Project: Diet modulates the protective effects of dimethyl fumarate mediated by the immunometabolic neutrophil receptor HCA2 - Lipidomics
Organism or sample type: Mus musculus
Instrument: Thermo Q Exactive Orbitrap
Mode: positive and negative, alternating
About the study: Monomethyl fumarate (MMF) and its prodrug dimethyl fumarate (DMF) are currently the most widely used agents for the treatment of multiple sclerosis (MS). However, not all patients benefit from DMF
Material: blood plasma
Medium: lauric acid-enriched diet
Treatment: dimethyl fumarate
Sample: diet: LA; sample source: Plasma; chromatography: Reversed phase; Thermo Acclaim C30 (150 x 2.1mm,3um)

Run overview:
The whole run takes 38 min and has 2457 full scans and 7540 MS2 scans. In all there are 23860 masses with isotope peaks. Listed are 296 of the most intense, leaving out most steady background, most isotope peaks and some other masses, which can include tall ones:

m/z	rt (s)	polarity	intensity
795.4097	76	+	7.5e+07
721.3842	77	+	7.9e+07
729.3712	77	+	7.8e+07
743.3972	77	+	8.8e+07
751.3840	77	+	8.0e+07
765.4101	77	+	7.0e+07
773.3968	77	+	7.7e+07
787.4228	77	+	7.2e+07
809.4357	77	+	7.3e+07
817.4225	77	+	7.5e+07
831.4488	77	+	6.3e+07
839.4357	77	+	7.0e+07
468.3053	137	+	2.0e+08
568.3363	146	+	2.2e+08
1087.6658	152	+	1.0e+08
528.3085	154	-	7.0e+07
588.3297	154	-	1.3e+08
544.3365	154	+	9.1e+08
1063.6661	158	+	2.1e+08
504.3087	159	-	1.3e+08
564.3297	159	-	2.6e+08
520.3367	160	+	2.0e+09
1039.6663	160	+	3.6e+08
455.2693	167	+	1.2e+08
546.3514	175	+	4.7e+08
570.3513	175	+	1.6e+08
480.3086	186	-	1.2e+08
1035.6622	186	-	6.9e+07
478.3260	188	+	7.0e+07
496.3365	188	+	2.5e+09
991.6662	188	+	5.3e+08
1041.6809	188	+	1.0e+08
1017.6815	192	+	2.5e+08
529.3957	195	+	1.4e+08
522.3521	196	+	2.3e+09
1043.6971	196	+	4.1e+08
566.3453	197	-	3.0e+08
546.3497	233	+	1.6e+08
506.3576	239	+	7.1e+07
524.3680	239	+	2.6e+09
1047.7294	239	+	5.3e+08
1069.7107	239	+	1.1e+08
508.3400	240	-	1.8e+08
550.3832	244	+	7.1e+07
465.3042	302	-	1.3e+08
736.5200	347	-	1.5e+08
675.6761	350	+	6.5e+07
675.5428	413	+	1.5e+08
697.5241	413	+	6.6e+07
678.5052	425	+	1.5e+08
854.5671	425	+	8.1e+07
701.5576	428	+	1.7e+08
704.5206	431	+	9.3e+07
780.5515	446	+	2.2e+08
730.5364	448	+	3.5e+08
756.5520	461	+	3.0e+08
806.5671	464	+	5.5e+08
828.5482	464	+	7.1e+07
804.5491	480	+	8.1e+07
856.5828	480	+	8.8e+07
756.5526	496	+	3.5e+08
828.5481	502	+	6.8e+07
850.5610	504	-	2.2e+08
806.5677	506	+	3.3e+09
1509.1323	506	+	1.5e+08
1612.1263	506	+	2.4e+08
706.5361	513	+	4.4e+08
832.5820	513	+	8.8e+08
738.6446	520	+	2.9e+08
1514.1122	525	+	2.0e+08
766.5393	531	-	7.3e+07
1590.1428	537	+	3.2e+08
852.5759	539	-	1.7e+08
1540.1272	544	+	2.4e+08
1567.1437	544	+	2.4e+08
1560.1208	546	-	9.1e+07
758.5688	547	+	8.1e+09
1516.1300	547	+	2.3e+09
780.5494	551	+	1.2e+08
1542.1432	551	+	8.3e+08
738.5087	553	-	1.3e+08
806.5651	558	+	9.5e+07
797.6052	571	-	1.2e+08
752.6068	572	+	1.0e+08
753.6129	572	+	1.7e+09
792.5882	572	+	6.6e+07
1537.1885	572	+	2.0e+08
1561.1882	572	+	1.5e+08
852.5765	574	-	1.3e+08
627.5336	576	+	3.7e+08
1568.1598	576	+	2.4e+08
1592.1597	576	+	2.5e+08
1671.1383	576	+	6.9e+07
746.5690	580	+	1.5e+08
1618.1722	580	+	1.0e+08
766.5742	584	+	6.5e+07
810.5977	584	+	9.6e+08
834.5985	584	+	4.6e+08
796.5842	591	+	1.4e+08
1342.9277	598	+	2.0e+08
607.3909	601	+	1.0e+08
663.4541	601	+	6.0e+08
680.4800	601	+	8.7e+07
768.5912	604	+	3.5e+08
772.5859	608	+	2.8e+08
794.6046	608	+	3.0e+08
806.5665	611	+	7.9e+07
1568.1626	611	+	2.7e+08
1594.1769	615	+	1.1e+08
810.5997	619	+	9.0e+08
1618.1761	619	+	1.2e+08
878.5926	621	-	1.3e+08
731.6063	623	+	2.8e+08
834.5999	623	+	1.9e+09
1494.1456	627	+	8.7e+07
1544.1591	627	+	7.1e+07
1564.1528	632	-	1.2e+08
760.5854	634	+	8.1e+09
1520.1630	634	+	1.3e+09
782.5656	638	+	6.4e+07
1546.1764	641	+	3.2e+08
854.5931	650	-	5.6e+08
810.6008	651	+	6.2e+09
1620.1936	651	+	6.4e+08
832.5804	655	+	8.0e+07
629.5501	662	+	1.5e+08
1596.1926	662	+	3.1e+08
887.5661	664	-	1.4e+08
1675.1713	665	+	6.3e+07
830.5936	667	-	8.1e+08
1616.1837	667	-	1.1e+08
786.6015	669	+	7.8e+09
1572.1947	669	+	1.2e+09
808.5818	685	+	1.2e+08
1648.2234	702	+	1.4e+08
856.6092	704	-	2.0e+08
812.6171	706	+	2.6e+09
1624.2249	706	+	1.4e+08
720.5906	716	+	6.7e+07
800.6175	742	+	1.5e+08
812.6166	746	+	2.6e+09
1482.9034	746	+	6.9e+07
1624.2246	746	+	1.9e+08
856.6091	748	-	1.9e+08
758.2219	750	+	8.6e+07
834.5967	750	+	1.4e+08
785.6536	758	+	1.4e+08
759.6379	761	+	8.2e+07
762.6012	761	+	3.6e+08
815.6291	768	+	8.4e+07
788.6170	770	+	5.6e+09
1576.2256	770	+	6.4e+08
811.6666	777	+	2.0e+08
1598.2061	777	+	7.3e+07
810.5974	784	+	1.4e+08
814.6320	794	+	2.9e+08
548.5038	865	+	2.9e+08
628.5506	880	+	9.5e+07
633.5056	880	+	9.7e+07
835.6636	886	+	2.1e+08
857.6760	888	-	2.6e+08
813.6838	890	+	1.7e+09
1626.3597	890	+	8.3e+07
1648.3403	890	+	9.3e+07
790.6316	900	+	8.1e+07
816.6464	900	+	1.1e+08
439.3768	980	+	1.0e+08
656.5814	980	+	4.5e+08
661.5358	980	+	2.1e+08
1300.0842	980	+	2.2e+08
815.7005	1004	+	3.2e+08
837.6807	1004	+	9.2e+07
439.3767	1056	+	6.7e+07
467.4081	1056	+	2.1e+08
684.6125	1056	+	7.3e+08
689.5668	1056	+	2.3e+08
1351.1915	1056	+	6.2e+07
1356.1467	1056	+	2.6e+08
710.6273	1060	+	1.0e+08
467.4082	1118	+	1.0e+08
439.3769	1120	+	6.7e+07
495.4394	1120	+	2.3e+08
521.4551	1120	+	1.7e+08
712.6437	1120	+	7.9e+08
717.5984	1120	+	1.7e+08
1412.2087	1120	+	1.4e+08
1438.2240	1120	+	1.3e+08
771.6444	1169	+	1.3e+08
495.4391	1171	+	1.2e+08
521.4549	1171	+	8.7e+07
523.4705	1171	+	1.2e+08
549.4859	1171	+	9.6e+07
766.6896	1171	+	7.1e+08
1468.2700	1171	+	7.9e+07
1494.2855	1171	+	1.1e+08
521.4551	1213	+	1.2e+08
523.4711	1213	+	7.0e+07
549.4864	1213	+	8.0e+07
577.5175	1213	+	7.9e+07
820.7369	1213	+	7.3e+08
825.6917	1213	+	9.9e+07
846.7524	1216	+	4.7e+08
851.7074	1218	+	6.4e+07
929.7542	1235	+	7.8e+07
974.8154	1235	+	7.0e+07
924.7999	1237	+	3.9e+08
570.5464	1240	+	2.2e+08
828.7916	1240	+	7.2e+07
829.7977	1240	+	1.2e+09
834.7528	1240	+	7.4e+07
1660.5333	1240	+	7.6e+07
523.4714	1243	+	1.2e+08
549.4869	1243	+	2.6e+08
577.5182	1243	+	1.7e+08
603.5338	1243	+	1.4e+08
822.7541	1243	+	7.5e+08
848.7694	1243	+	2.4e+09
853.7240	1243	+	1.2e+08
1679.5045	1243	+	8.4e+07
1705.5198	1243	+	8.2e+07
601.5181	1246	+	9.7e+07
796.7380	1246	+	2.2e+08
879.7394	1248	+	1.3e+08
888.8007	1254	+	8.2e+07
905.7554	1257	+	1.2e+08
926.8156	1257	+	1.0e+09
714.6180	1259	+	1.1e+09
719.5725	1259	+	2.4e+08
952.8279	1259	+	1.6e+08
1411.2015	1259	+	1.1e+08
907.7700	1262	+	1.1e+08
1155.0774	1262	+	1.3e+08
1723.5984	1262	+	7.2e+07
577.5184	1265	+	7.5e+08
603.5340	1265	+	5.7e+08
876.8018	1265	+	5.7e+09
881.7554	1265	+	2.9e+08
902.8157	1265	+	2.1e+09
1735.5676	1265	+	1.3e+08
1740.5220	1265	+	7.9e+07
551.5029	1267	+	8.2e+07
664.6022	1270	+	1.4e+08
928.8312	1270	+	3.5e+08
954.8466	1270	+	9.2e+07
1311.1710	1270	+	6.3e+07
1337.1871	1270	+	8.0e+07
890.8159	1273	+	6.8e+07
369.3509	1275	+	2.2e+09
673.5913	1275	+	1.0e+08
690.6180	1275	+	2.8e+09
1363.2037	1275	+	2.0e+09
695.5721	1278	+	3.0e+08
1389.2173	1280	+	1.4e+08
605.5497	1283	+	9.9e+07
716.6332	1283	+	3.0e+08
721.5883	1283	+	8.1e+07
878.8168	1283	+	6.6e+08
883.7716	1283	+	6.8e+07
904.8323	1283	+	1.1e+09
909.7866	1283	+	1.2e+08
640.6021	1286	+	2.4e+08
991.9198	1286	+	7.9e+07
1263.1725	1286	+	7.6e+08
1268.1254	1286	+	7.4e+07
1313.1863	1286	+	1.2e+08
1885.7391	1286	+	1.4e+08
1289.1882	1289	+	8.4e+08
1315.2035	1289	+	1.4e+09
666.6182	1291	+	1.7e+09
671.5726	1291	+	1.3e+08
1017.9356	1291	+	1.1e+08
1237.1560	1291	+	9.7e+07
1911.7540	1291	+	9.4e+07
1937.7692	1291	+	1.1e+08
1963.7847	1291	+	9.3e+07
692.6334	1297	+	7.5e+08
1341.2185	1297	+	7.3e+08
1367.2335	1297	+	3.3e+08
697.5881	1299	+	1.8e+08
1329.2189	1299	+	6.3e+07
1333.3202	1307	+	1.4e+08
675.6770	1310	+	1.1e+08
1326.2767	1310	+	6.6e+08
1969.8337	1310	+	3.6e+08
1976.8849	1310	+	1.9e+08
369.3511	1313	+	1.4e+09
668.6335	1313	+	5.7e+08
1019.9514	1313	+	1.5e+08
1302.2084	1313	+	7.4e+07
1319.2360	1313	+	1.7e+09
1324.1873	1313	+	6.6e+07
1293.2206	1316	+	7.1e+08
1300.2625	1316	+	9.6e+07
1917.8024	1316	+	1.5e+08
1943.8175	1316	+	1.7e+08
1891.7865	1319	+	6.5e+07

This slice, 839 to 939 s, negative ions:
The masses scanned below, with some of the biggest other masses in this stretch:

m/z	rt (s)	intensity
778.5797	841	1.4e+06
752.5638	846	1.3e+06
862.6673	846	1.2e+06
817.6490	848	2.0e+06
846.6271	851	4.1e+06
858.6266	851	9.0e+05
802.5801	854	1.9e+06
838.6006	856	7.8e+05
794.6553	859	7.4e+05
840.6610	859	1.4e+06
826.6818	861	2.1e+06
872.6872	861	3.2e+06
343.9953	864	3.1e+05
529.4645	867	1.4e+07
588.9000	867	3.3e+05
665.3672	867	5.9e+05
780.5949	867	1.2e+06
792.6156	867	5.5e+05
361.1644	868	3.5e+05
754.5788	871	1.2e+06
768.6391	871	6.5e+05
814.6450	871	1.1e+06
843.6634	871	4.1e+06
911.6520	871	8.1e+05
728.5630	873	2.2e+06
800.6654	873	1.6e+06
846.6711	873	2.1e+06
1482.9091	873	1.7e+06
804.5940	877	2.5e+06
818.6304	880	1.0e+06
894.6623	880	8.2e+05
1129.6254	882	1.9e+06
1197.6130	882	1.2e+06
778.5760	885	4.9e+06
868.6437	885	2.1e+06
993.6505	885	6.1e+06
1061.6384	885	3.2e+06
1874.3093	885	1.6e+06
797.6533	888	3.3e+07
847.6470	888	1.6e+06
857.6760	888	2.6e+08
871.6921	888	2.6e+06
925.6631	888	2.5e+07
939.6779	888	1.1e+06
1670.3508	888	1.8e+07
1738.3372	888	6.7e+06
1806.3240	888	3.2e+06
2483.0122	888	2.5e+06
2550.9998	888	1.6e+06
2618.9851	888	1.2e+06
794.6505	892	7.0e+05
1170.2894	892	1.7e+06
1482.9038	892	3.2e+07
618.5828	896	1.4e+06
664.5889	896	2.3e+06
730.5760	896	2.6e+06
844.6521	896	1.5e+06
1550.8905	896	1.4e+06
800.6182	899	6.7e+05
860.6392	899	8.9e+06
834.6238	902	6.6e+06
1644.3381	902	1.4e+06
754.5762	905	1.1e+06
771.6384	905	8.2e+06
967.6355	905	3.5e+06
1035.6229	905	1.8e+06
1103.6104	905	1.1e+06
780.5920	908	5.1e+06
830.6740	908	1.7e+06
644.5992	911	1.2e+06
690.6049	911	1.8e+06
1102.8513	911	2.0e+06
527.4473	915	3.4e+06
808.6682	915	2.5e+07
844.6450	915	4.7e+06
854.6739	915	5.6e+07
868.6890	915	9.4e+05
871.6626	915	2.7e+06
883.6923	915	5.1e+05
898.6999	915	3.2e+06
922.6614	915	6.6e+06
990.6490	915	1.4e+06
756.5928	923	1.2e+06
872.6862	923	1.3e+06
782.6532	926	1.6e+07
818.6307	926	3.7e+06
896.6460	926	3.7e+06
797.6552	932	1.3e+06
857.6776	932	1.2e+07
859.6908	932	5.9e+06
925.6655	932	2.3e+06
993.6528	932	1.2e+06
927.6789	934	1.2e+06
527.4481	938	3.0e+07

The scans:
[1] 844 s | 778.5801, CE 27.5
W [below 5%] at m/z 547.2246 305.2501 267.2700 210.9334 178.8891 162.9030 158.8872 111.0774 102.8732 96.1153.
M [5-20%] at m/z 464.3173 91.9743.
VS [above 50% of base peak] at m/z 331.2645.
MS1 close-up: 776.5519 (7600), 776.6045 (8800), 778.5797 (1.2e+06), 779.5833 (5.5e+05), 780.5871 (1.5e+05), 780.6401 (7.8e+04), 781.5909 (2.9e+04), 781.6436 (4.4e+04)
Probably PE O-40:5, C45H82NO7P, as [M-H]-. A better scan would help confirm this.
Peak assignments: 331.2645: C22H35O2-; 464.3173: C23H47NO6P-

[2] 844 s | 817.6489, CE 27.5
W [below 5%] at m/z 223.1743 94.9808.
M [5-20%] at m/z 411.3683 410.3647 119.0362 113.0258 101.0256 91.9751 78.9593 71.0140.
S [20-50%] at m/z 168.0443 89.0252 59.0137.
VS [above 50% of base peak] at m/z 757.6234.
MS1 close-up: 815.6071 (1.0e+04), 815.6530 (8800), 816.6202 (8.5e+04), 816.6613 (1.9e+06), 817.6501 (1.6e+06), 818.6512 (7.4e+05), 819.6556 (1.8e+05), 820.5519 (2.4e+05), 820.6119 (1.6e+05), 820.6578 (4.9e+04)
Probably SM 39:1;O2, C44H89N2O6P, as [M+HCOO]-.
Peak assignments: 59.0137: C2H3O2-; 71.0140: C3H3O2-; 78.9593: O3P-; 89.0252: C3H5O3-; 101.0256: C4H5O3-; 113.0258: C5H5O3-; 119.0362: C4H7O4-; 168.0443: C4H11NO4P-; 410.3647: C25H48NO3-; 411.3683: C29H47O-; 757.6234: C43H86N2O6P- (loss of C2H4O2)

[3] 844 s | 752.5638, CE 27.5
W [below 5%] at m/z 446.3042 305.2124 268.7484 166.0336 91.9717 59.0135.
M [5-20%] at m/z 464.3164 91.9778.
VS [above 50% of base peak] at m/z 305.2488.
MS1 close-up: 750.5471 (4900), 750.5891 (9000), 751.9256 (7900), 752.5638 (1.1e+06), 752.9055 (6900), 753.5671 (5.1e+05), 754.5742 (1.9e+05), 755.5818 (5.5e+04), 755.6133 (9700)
C43H79NO7P-; most likely C43H80NO7P as [M-H]-. No structure assigned. Class: Glycerophospholipids.
Peak assignments: 305.2488: C20H33O2-; 464.3164: C23H47NO6P-

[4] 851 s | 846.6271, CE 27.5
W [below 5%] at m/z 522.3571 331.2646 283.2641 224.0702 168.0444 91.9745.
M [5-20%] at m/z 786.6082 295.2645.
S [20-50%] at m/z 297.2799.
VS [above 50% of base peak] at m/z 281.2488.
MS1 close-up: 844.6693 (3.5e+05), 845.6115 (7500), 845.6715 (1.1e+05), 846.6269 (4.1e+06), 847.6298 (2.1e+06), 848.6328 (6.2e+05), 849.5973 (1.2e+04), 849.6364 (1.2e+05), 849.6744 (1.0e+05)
phosphatidylcholine; PC 18:1_19:0; C45H88NO8P; [M+HCOO]-.
Peak assignments: 281.2488: C18H33O2-; 283.2641: C18H35O2-; 295.2645: C19H35O2-; 297.2799: C19H37O2-; 786.6082: C44H85NO8P- (loss of C2H4O2)

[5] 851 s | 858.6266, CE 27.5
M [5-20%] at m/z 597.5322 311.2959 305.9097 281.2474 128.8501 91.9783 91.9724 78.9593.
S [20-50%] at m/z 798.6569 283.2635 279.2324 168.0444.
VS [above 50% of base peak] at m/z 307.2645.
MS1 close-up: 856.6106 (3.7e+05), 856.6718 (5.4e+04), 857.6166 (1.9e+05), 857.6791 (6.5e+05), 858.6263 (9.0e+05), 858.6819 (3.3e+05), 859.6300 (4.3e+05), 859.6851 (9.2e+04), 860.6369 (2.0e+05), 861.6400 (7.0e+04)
Tentatively the lipid PC 38:2 (C46H88NO8P, [M+HCOO]-).
Peak assignments: 78.9593: O3P-; 168.0444: C4H11NO4P-; 279.2324: C18H31O2-; 281.2474: C18H33O2-; 283.2635: C18H35O2-; 307.2645: C20H35O2-; 311.2959: C20H39O2-; 597.5322: C40H69O3-

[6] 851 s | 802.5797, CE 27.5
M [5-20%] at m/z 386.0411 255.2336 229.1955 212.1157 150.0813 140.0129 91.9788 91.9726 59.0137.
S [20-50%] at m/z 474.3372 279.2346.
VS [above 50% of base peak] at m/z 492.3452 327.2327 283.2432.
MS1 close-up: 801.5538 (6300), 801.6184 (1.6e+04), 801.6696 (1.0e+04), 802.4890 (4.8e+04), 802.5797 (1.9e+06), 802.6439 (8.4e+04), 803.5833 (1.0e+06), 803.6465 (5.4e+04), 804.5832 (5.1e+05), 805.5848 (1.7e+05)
Composition C47H81NO7P-; not identified further. Class: Glycerophospholipids.
Peak assignments: 59.0137: C2H3O2-; 140.0129: C2H7NO4P-; 229.1955: C17H25-; 255.2336: C16H31O2-; 279.2346: C18H31O2-; 283.2432: C21H31-; 474.3372: C25H49NO5P-; 492.3452: C25H51NO6P-

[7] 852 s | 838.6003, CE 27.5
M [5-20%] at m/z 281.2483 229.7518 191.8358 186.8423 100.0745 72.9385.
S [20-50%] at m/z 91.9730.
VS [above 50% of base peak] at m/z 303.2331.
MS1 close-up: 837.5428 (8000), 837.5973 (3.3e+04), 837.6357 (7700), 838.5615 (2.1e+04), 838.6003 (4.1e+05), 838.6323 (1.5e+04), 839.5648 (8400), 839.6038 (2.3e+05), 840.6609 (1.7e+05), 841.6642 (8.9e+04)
Tentative composition C47H85NO9P-. Class: Glycerophospholipids. A better scan would help confirm this.
Peak assignments: 281.2483: C18H33O2-; 303.2331: C20H31O2-

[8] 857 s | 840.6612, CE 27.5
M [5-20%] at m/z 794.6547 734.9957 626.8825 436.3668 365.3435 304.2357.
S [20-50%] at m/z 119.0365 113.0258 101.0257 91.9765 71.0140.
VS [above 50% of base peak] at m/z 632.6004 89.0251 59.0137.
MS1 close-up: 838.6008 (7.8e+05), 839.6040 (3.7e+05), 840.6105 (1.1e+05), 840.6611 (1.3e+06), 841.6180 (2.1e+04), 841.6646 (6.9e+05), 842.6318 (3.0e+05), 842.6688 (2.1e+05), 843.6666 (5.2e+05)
Tentative composition C48H90NO10-.
Peak assignments: 59.0137: C2H3O2-; 71.0140: C3H3O2-; 89.0251: C3H5O3-; 101.0257: C4H5O3-; 113.0258: C5H5O3-; 119.0365: C4H7O4-; 365.3435: C24H45O2-; 436.3668: C23H50NO6-; 632.6004: C41H78NO3-; 794.6547: C47H88NO8- (loss of CH2O2)

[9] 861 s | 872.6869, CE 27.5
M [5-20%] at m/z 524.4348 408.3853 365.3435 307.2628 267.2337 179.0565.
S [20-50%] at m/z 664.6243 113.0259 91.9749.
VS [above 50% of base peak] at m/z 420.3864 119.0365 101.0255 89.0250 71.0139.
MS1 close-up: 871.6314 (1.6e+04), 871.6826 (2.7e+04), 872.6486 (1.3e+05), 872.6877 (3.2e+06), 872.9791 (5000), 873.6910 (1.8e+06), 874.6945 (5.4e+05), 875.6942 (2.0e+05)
Tentative composition C49H94NO11-.
Peak assignments: 71.0139: C3H3O2-; 89.0250: C3H5O3-; 101.0255: C4H5O3-; 113.0259: C5H5O3-; 119.0365: C4H7O4-; 179.0565: C6H11O6-; 267.2337: C17H31O2-; 307.2628: C20H35O2-; 365.3435: C24H45O2-; 408.3853: C26H50NO2-; 420.3864: C27H50NO2-; 524.4348: C31H58NO5-; 664.6243: C42H82NO4-

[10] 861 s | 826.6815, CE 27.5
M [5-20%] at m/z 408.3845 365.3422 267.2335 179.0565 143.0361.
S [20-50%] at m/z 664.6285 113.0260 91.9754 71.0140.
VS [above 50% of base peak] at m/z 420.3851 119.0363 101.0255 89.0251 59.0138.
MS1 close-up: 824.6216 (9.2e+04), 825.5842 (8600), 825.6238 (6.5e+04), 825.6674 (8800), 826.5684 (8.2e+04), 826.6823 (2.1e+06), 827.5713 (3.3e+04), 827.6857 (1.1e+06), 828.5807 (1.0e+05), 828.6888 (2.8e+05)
Tentatively the lipid HexCer 42:1;O3 (C48H93NO9, [M-H]-). Another ion of the same compound would help confirm this.
Peak assignments: 59.0138: C2H3O2-; 71.0140: C3H3O2-; 89.0251: C3H5O3-; 101.0255: C4H5O3-; 113.0260: C5H5O3-; 119.0363: C4H7O4-; 143.0361: C6H7O4-; 179.0565: C6H11O6-; 267.2335: C17H31O2-; 365.3422: C24H45O2-; 408.3845: C26H50NO2-; 420.3851: C27H50NO2-; 664.6285: C42H82NO4- (loss of C6H10O5)

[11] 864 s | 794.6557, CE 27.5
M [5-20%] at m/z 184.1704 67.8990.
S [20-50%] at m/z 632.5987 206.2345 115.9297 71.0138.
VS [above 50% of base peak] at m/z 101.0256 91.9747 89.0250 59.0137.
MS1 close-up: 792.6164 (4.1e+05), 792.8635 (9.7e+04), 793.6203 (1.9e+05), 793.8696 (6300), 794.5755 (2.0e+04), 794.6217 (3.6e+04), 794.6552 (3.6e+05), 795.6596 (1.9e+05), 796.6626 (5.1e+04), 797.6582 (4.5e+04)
Elutes with scan 8, which has this ion among its fragments, so it may be a piece formed before the scan. From this scan alone: Tentatively the lipid HexCer 41:2;O2 (C47H89NO8, [M-H]-).
Peak assignments: 59.0137: C2H3O2-; 71.0138: C3H3O2-; 89.0250: C3H5O3-; 101.0256: C4H5O3-; 184.1704: C11H22NO-; 632.5987: C41H78NO3- (loss of C6H10O5)

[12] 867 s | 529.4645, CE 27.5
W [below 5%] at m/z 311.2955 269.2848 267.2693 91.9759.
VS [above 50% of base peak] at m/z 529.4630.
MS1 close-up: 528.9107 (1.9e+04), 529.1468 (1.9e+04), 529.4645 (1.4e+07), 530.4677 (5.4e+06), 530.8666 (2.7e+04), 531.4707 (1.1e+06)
Tentative composition C35H61O3-.
Chance of each structure for C35H62O3 [M-H]-: Irganox 1076, CCCCCCCCCCCCCCCCCCOC(=O)CCc1cc(C(C)(C)C)c(O)c(C(C)(C)C)c1 0.26; octadecyl 3-(2,6-ditert-butyl-4-hydroxyphenyl)propanoate, CCCCCCCCCCCCCCCCCCOC(=O)CCc1c(C(C)(C)C)cc(O)cc1C(C)(C)C 0.10; octadecyl 3-(2,3-ditert-butyl-4-hydroxyphenyl)propanoate, CCCCCCCCCCCCCCCCCCOC(=O)CCc1ccc(O)c(C(C)(C)C)c1C(C)(C)C 0.07; CCCCCCCCCCCC(CCCCCC)OC(=O)CCc1cc(C(C)(C)C)c(O)c(C(C)(C)C)c1 0.04; octadecyl 3-(2,5-ditert-butyl-4-hydroxyphenyl)propanoate, CCCCCCCCCCCCCCCCCCOC(=O)CCc1cc(C(C)(C)C)c(O)cc1C(C)(C)C 0.04; other 0.49
Peak assignments: 267.2693: C18H35O-; 269.2848: C18H37O-; 311.2955: C20H39O2-; 529.4630: precursor

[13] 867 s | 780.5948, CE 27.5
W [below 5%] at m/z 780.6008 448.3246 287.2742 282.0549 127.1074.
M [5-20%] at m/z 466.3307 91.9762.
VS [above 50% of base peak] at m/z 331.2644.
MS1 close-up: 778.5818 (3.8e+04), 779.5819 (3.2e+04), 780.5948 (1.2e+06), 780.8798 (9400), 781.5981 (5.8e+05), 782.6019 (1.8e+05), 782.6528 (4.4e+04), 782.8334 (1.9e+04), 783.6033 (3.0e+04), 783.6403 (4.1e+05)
Probably PE O-40:4, C45H84NO7P, as [M-H]-.
Peak assignments: 331.2644: C22H35O2-; 466.3307: C23H49NO6P-; 780.6008: precursor

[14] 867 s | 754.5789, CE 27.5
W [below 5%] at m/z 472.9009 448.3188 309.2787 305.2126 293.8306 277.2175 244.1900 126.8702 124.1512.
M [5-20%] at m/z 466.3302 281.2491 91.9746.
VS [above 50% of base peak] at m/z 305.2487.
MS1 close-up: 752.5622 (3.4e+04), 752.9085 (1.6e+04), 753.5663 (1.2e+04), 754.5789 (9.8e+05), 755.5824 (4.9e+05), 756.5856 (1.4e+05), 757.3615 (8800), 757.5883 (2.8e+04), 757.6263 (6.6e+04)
C43H81NO7P-; most likely C43H82NO7P as [M-H]-. No structure assigned. Class: Glycerophospholipids.
Peak assignments: 281.2491: C18H33O2-; 305.2487: C20H33O2-; 309.2787: C20H37O2-; 448.3188: C23H47NO5P-; 466.3302: C23H49NO6P-

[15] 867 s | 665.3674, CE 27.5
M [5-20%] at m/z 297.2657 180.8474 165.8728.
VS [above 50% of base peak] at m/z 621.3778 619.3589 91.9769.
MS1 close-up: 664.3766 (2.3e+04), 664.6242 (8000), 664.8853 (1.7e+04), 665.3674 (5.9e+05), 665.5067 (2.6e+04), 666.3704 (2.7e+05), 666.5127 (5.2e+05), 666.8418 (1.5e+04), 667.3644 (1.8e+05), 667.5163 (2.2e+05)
Losses from the precursor: CO2 to 621.3778. Ranked ion formulas (unconfirmed): C34H53N2O11- 0.12. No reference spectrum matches.

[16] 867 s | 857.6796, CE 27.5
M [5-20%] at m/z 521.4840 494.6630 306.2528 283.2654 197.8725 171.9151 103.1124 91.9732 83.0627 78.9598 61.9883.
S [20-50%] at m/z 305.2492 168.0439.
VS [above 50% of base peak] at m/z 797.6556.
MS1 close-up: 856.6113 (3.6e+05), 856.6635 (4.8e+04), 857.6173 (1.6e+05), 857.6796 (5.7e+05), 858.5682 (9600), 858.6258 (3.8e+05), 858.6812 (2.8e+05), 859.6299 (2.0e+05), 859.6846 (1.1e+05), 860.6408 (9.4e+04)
Lipid SM 42:2;O2 (C47H93N2O6P, [M+HCOO]-); chains and positions are not fixed. A better scan would help confirm this.
Peak assignments: 78.9598: O3P-; 83.0627: C4H7N2-; 103.1124: C6H15O-; 168.0439: C4H11NO4P-; 283.2654: C18H35O2-; 305.2492: C20H33O2-; 797.6556: C46H90N2O6P- (loss of C2H4O2)

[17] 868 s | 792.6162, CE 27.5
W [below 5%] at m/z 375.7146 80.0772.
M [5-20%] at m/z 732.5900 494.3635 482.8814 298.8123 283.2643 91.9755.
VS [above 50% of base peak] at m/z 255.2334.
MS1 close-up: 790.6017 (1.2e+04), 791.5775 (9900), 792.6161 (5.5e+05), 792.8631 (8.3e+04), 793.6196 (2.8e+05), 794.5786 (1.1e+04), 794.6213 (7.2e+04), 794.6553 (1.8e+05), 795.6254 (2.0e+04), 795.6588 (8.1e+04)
Tentatively the lipid PC O-34:0 (C42H86NO7P, [M+HCOO]-). A better scan would help confirm this.
Peak assignments: 255.2334: C16H31O2-; 283.2643: C18H35O2-; 494.3635: C25H53NO6P-; 732.5900: C41H83NO7P- (loss of C2H4O2)

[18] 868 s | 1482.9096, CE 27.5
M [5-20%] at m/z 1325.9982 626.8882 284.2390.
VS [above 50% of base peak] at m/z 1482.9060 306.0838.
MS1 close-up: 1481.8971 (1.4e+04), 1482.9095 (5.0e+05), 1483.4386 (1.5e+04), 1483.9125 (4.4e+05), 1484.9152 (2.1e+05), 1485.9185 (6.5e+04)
Tentative composition C73H132N3O27-. Class: Sphingolipids. A better scan would help confirm this.
Chance of each structure for C73H133N3O27 [M-H]-: CCCCCCCCCCCCCC=CC(O)C(COC1OC(CO)C(OC2OC(CO)C(OC3OC(CO)C(O)C(O)C3NC(C)=O)C(OC3(C(=O)O)CC(O)C(NC(=O)CO)C(C(O)C(O)CO)O3)C2O)C(O)C1O)NC(=O)CCCCCCCCCCCCCCCCCCCCCCC 0.14; GM2 t18:0/24:1, CCCCCCCCC=CCCCCCCCCCCCCCC(=O)NC(COC1OC(CO)C(OC2OC(CO)C(OC3OC(CO)C(O)C(O)C3NC(C)=O)C(OC3(C(=O)O)CC(O)C(NC(C)=O)C(C(O)C(O)CO)O3)C2O)C(O)C1O)C(O)C(O)CCCCCCCCCCCCCC 0.03; other 0.83
Peak assignments: 284.2390: C20H30N-; 306.0838: C11H16NO9-; 1482.9060: precursor

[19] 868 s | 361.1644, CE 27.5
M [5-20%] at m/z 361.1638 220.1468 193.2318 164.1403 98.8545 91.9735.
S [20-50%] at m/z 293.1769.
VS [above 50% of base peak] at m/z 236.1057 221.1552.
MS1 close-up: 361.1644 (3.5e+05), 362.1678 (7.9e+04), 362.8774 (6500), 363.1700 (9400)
Losses from the precursor: C2H8NO4P to 220.1468. Fragments with one fitting formula: 164.1403 C6H18N3O2-. Formula: undetermined. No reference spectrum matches.

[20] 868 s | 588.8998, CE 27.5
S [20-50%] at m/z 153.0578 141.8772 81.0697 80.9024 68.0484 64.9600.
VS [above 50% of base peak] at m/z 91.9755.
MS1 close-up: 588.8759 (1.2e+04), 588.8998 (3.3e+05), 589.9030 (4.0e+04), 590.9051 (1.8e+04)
Reads as inorganic or metal-containing ion.

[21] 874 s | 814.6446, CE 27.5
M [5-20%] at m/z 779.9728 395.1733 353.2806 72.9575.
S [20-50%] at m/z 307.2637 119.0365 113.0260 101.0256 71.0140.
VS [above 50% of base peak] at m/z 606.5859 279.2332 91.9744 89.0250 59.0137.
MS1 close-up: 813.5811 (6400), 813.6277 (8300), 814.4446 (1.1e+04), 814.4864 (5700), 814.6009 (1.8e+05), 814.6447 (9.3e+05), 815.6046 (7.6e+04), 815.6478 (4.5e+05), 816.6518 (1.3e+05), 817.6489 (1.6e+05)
Tentative composition C46H88NO10-. Another ion of the same compound would help confirm this.
Peak assignments: 59.0137: C2H3O2-; 71.0140: C3H3O2-; 89.0250: C3H5O3-; 101.0256: C4H5O3-; 113.0260: C5H5O3-; 119.0365: C4H7O4-; 279.2332: C18H31O2-; 307.2637: C20H35O2-; 395.1733: C20H27O8-; 606.5859: C39H76NO3-

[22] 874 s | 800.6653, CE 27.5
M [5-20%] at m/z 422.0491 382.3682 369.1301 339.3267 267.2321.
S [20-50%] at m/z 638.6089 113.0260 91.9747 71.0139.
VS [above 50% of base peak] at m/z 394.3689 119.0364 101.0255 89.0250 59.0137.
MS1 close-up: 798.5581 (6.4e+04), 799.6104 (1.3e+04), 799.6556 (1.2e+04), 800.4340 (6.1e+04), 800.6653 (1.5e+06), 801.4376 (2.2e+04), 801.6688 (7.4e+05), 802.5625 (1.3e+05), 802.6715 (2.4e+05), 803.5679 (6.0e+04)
Tentatively the lipid HexCer 40:0;O3 (C46H91NO9, [M-H]-).
Peak assignments: 59.0137: C2H3O2-; 71.0139: C3H3O2-; 89.0250: C3H5O3-; 101.0255: C4H5O3-; 113.0260: C5H5O3-; 119.0364: C4H7O4-; 267.2321: C17H31O2-; 339.3267: C22H43O2-; 382.3682: C24H48NO2-; 394.3689: C25H48NO2-; 638.6089: C40H80NO4- (loss of C6H10O5)

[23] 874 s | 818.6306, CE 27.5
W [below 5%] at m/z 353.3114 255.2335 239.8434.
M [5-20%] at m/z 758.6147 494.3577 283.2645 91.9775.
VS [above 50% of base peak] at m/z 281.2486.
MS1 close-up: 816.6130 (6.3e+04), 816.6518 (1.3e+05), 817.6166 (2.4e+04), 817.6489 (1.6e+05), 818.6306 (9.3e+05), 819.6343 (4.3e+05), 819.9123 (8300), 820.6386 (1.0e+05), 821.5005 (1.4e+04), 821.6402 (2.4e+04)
Tentatively the lipid PC O-36:1 (C44H88NO7P, [M+HCOO]-).
Peak assignments: 255.2335: C16H31O2-; 281.2486: C18H33O2-; 283.2645: C18H35O2-

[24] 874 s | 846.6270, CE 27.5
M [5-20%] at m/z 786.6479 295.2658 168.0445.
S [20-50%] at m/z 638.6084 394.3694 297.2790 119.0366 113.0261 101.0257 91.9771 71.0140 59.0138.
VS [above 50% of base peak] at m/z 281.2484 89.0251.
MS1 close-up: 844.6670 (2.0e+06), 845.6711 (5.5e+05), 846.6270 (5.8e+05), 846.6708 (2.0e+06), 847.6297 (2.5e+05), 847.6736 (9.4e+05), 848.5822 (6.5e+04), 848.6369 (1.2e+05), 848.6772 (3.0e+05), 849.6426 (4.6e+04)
C46H89NO10P-; most likely C45H88NO8P as [M+HCOO]-. No structure assigned. Class: Glycerophospholipids. A better scan would help confirm this. The spectrum may be mixed.
Peak assignments: 59.0138: C2H3O2-; 71.0140: C3H3O2-; 89.0251: C3H5O3-; 101.0257: C4H5O3-; 113.0261: C5H5O3-; 119.0366: C4H7O4-; 281.2484: C18H33O2-; 295.2658: C19H35O2-; 297.2790: C19H37O2-; 394.3694: C25H48NO2-

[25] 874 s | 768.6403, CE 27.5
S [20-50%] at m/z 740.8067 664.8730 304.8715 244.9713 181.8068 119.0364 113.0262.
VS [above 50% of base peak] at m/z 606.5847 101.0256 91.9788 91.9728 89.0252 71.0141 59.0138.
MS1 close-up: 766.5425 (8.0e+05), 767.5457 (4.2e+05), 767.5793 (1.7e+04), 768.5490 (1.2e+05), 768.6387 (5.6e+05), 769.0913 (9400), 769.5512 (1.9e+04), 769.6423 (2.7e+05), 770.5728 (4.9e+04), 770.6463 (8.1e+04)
C45H86NO8-; most likely C45H87NO8 as [M-H]-. No structure assigned. Class: Sphingolipids.
Peak assignments: 59.0138: C2H3O2-; 71.0141: C3H3O2-; 89.0252: C3H5O3-; 101.0256: C4H5O3-; 113.0262: C5H5O3-; 119.0364: C4H7O4-; 606.5847: C39H76NO3- (loss of C6H10O5)

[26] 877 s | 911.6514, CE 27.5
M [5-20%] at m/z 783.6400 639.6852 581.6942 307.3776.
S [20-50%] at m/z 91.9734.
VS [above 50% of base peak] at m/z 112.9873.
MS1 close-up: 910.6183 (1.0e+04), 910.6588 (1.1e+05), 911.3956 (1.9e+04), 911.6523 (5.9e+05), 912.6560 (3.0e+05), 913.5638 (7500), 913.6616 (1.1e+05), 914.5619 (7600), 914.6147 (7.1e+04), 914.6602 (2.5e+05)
Tentatively the lipid SM 41:2;O2 (C46H91N2O6P, [M+CF3COO]-). Another ion of the same compound would help confirm this.

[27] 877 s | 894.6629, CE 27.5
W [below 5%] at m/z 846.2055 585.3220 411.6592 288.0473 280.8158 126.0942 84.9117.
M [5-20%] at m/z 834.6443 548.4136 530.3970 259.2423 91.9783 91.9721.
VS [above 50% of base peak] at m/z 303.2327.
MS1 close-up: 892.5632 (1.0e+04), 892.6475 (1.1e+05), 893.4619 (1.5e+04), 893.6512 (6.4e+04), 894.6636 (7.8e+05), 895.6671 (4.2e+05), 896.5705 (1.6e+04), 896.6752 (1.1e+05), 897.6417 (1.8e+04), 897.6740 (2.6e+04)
C51H93NO9P-; most likely C50H92NO7P as [M+HCOO]-. No structure assigned. Class: Glycerophospholipids. A better scan would help confirm this.
Peak assignments: 126.0942: C7H12NO-; 259.2423: C19H31-; 303.2327: C20H31O2-; 530.3970: C29H57NO5P-; 585.3220: C30H50O9P-; 834.6443: C49H89NO7P- (loss of C2H4O2)

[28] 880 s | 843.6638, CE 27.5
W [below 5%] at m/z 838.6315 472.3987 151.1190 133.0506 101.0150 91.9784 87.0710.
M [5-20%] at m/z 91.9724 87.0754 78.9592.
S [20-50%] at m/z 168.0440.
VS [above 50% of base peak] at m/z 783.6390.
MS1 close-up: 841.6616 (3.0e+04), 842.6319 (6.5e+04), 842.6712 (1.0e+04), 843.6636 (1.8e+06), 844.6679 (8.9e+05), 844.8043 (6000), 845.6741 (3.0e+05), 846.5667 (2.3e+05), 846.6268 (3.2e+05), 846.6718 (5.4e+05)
Appears at about the same time as scan 26, and together they fit one molecule, C46H91N2O6P, as [M+CF3COO]- there and [M+HCOO]- here. Level 3: SM 41:2;O2 | C46H91N2O6P | [M+HCOO]-.
Peak assignments: 78.9592: O3P-; 168.0440: C4H11NO4P-; 783.6390: C45H88N2O6P- (loss of C2H4O2)

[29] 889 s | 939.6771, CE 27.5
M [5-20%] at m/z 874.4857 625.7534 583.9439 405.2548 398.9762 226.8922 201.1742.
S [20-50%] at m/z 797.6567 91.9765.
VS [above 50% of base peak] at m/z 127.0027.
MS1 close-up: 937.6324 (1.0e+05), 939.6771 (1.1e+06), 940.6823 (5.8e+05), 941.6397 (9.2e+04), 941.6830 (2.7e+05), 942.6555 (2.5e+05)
Composition C50H97N2NaO10P-; not identified further. Another ion of the same compound would help confirm this.

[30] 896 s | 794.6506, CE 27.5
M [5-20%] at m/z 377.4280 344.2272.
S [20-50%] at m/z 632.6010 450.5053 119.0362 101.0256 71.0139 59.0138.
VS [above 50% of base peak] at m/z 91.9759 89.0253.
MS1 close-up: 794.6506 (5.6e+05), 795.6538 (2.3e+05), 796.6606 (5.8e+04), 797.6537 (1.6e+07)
Lipid HexCer 41:2;O2 (C47H89NO8, [M-H]-); chains and positions are not fixed.
Peak assignments: 59.0138: C2H3O2-; 71.0139: C3H3O2-; 89.0253: C3H5O3-; 101.0256: C4H5O3-; 119.0362: C4H7O4-; 344.2272: C21H30NO3-; 450.5053: C31H64N-; 632.6010: C41H78NO3- (loss of C6H10O5)

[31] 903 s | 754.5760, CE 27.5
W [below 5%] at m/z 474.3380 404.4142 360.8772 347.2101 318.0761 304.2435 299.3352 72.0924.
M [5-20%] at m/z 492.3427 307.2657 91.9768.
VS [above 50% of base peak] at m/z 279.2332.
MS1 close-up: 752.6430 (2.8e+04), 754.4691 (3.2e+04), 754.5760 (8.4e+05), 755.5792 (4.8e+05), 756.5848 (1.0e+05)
C43H81NO7P-; most likely C43H82NO7P as [M-H]-. No structure assigned. Class: Glycerophospholipids.
Peak assignments: 279.2332: C18H31O2-; 307.2657: C20H35O2-; 474.3380: C25H49NO5P-

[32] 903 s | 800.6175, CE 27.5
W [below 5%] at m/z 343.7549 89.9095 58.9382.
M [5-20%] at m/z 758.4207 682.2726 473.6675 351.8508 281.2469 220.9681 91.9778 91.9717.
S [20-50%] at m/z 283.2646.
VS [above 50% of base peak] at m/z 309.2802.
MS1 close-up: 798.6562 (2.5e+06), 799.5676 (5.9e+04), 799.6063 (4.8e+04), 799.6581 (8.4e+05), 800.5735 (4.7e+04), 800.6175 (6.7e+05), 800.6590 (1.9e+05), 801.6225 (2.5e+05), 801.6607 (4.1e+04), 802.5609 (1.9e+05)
Tentative composition C45H87NO8P-. Another ion of the same compound would help confirm this.
Peak assignments: 283.2646: C18H35O2-; 309.2802: C20H37O2-

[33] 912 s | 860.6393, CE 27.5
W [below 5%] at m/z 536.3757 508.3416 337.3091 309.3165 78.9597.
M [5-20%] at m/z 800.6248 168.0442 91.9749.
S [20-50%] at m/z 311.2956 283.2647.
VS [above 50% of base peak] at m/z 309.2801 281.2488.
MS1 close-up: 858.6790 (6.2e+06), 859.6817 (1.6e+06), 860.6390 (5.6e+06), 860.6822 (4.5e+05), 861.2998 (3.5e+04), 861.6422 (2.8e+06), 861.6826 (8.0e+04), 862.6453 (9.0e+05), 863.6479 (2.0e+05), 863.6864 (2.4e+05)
Fragments are those of a phosphatidylcholine. Mass fits PC 38:1, C46H90NO8P, as [M+HCOO]-.
Peak assignments: 168.0442: C4H11NO4P-; 281.2488: C18H33O2-; 283.2647: C18H35O2-; 309.2801: C20H37O2-; 311.2956: C20H39O2-

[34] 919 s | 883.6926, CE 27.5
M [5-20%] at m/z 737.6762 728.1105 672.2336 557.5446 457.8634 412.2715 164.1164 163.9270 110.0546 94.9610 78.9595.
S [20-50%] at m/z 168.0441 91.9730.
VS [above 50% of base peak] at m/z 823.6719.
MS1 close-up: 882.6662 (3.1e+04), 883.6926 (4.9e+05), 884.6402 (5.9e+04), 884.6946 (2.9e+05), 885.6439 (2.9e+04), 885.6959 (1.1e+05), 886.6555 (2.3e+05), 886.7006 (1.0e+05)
Level 3: SM 44:3;O2 | C49H95N2O6P | [M+HCOO]-.
Peak assignments: 78.9595: O3P-; 168.0441: C4H11NO4P-; 823.6719: C48H92N2O6P- (loss of C2H4O2)

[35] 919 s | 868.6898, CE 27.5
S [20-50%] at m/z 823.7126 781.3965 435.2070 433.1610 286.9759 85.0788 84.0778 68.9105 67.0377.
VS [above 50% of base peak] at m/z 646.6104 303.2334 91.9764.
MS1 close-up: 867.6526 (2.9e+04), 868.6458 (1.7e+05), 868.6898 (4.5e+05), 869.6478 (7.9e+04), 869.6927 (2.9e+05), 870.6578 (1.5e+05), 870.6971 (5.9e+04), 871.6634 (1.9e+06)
Tentative composition C50H94NO10-. A better scan would help confirm this.

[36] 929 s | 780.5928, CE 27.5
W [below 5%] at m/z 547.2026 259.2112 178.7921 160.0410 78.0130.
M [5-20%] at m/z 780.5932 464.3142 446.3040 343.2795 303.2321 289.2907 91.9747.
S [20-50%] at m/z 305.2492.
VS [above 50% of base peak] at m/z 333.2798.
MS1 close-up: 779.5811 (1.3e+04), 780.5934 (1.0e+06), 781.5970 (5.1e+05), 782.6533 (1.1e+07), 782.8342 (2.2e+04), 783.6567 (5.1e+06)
C45H83NO7P-; most likely C45H84NO7P as [M-H]-. No structure assigned. Class: Glycerophospholipids.
Peak assignments: 160.0410: C9H6NO2-; 289.2907: C21H37-; 303.2321: C20H31O2-; 305.2492: C20H33O2-; 333.2798: C22H37O2-; 446.3040: C23H45NO5P-; 464.3142: C23H47NO6P-; 780.5932: precursor

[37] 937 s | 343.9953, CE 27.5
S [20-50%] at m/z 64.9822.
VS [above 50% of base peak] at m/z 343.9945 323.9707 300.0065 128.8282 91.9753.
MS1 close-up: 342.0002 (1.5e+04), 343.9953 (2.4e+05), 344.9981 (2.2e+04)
Reads as inorganic or metal-containing ion.

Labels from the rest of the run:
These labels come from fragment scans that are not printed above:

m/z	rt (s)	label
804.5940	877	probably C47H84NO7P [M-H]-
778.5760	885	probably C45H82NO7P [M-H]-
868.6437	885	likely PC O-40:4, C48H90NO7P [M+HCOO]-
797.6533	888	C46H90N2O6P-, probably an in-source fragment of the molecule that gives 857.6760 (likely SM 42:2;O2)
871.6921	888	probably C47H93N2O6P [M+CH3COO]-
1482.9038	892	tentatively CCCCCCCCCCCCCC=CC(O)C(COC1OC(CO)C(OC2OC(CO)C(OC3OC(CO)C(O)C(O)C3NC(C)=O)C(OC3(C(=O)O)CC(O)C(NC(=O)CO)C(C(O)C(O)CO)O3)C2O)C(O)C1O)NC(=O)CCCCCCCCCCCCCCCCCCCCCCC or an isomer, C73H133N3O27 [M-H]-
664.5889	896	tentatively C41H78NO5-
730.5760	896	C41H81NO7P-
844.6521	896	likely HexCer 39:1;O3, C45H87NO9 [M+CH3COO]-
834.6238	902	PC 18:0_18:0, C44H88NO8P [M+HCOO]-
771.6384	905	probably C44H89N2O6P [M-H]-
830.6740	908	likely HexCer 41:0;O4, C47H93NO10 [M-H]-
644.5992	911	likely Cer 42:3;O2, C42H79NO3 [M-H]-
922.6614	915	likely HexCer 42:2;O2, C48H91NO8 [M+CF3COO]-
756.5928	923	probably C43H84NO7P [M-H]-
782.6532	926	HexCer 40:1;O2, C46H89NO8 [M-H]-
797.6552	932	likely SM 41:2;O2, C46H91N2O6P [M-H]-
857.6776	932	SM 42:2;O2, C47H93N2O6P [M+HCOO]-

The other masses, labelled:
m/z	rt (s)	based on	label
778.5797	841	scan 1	likely PE O-40:5, C45H82NO7P [M-H]-
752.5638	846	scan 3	probably C43H80NO7P [M-H]-
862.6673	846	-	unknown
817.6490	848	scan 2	likely SM 39:1;O2, C44H89N2O6P [M+HCOO]-
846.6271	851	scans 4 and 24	PC 18:1_19:0, C45H88NO8P [M+HCOO]-
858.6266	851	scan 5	tentatively PC 38:2, C46H88NO8P [M+HCOO]-
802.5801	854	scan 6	C47H81NO7P-
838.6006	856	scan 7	tentatively C47H85NO9P-
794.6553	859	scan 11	tentatively HexCer 41:2;O2, C47H89NO8 [M-H]-
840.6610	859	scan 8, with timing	probably [M+HCOO]- of the molecule that gives 794.6553 (tentatively HexCer 41:2;O2)
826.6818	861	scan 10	tentatively HexCer 42:1;O3, C48H93NO9 [M-H]-
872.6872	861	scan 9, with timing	probably [M+HCOO]- of the molecule that gives 826.6818 (tentatively HexCer 42:1;O3)
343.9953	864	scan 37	probably an inorganic or metal-containing ion
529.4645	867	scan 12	tentatively C35H61O3-
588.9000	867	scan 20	probably an inorganic or metal-containing ion
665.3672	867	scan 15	unknown
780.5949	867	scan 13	likely PE O-40:4, C45H84NO7P [M-H]-
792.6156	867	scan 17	tentatively PC O-34:0, C42H86NO7P [M+HCOO]-
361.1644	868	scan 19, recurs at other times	unknown (perhaps background, or a peak's tail)
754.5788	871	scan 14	probably C43H82NO7P [M-H]-
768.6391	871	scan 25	probably C45H87NO8 [M-H]-
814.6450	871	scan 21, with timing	probably [M+HCOO]- of the molecule that gives 768.6391 (C45H87NO8)
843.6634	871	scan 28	SM 41:2;O2, C46H91N2O6P [M+HCOO]-
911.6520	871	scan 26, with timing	tentatively SM 41:2;O2, C46H91N2O6P [M+CF3COO]-, though it may just be [M+HCOO+HCOONa]- of the molecule that gives 843.6634 (SM 41:2;O2)
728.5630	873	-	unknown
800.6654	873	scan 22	tentatively HexCer 40:0;O3, C46H91NO9 [M-H]-
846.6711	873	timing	probably [M+HCOO]- of the molecule that gives 800.6654 (tentatively HexCer 40:0;O3)
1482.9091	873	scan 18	tentatively C73H132N3O27-
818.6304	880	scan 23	tentatively PC O-36:1, C44H88NO7P [M+HCOO]-
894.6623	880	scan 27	probably C50H92NO7P [M+HCOO]-
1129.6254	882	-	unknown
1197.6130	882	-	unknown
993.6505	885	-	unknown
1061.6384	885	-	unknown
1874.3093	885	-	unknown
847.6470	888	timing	probably [M+Cl]- of the molecule that gives 857.6760 (likely SM 42:2;O2)
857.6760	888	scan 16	likely SM 42:2;O2, C47H93N2O6P [M+HCOO]-
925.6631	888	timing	probably [M+HCOO+HCOONa]- of the molecule that gives 857.6760 (likely SM 42:2;O2)
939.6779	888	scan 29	probably C50H97N2NaO10P-
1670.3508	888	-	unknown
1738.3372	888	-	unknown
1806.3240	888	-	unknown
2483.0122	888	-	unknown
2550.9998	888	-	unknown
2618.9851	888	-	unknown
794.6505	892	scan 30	HexCer 41:2;O2, C47H89NO8 [M-H]-
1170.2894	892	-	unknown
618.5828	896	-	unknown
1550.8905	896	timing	probably [M-H+HCOONa]- of the molecule that gives 1482.9038 (C73H133N3O27)
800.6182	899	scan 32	tentatively C45H87NO8P-
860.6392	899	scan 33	PC 38:1, C46H90NO8P [M+HCOO]-
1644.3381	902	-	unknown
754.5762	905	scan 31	probably C43H82NO7P [M-H]-
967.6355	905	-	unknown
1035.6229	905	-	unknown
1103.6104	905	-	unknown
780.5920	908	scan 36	probably C45H84NO7P [M-H]-
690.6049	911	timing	probably [M+HCOO]- of the molecule that gives 644.5992 (likely Cer 42:3;O2)
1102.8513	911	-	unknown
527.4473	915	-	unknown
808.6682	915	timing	probably [M-H]- of the molecule that gives 922.6614 (likely HexCer 42:2;O2)
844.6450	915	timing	probably [M+Cl]- of the molecule that gives 922.6614 (likely HexCer 42:2;O2)
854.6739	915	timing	probably [M+HCOO]- of the molecule that gives 922.6614 (likely HexCer 42:2;O2)
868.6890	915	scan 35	tentatively C50H94NO10-
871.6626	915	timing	probably [M+NO3]- of the molecule that gives 922.6614 (likely HexCer 42:2;O2)
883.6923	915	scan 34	SM 44:3;O2, C49H95N2O6P [M+HCOO]-
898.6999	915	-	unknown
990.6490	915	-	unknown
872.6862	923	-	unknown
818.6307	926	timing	probably [M+Cl]- of the molecule that gives 782.6532 (HexCer 40:1;O2)
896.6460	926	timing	probably [M+CF3COO]- of the molecule that gives 782.6532 (HexCer 40:1;O2)
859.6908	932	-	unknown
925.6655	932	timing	probably [M+HCOO+HCOONa]- of the molecule that gives 857.6776 (SM 42:2;O2)
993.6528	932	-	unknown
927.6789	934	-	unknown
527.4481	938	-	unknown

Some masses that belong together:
- At 859 s, 2 masses probably come from one molecule, tentatively HexCer 41:2;O2 (C47H89NO8): 794.6553 [M-H]- and 840.6610 [M+HCOO]-.
- At 861 s, 2 masses probably come from one molecule, tentatively HexCer 42:1;O3 (C48H93NO9): 826.6818 [M-H]- and 872.6872 [M+HCOO]-.
- At 871 s, 2 masses probably come from one molecule, C45H87NO8: 768.6391 [M-H]- and 814.6450 [M+HCOO]-.
- At 873 s, 2 masses probably come from one molecule, tentatively HexCer 40:0;O3 (C46H91NO9): 800.6654 [M-H]- and 846.6711 [M+HCOO]-.
- At 888 s, 4 masses probably come from one molecule, likely SM 42:2;O2 (C47H93N2O6P): 857.6760 [M+HCOO]-, 847.6470 [M+Cl]-, 925.6631 [M+HCOO+HCOONa]- and 797.6533 fragment.
- At 892 s, 2 masses probably come from one molecule, tentatively CCCCCCCCCCCCCC=CC(O)C(COC1OC(CO)C(OC2OC(CO)C(OC3OC(CO)C(O)C(O)C3NC(C)=O)C(OC3(C(=O)O)CC(O)C(NC(=O)CO)C(C(O)C(O)CO)O3)C2O)C(O)C1O)NC(=O)CCCCCCCCCCCCCCCCCCCCCCC or an isomer (C73H133N3O27): 1482.9038 [M-H]- and 1550.8905 [M-H+HCOONa]-.
- At 911 s, 2 masses probably come from one molecule, likely Cer 42:3;O2 (C42H79NO3): 644.5992 [M-H]- and 690.6049 [M+HCOO]-.
- At 915 s, 5 masses probably come from one molecule, likely HexCer 42:2;O2 (C48H91NO8): 922.6614 [M+CF3COO]-, 808.6682 [M-H]-, 854.6739 [M+HCOO]-, 844.6450 [M+Cl]- and 871.6626 [M+NO3]-.
- At 926 s, 3 masses probably come from one molecule, HexCer 40:1;O2 (C46H89NO8): 782.6532 [M-H]-, 818.6307 [M+Cl]- and 896.6460 [M+CF3COO]-.
- At 932 s, 2 masses probably come from one molecule, SM 42:2;O2 (C47H93N2O6P): 857.6776 [M+HCOO]- and 925.6655 [M+HCOO+HCOONa]-.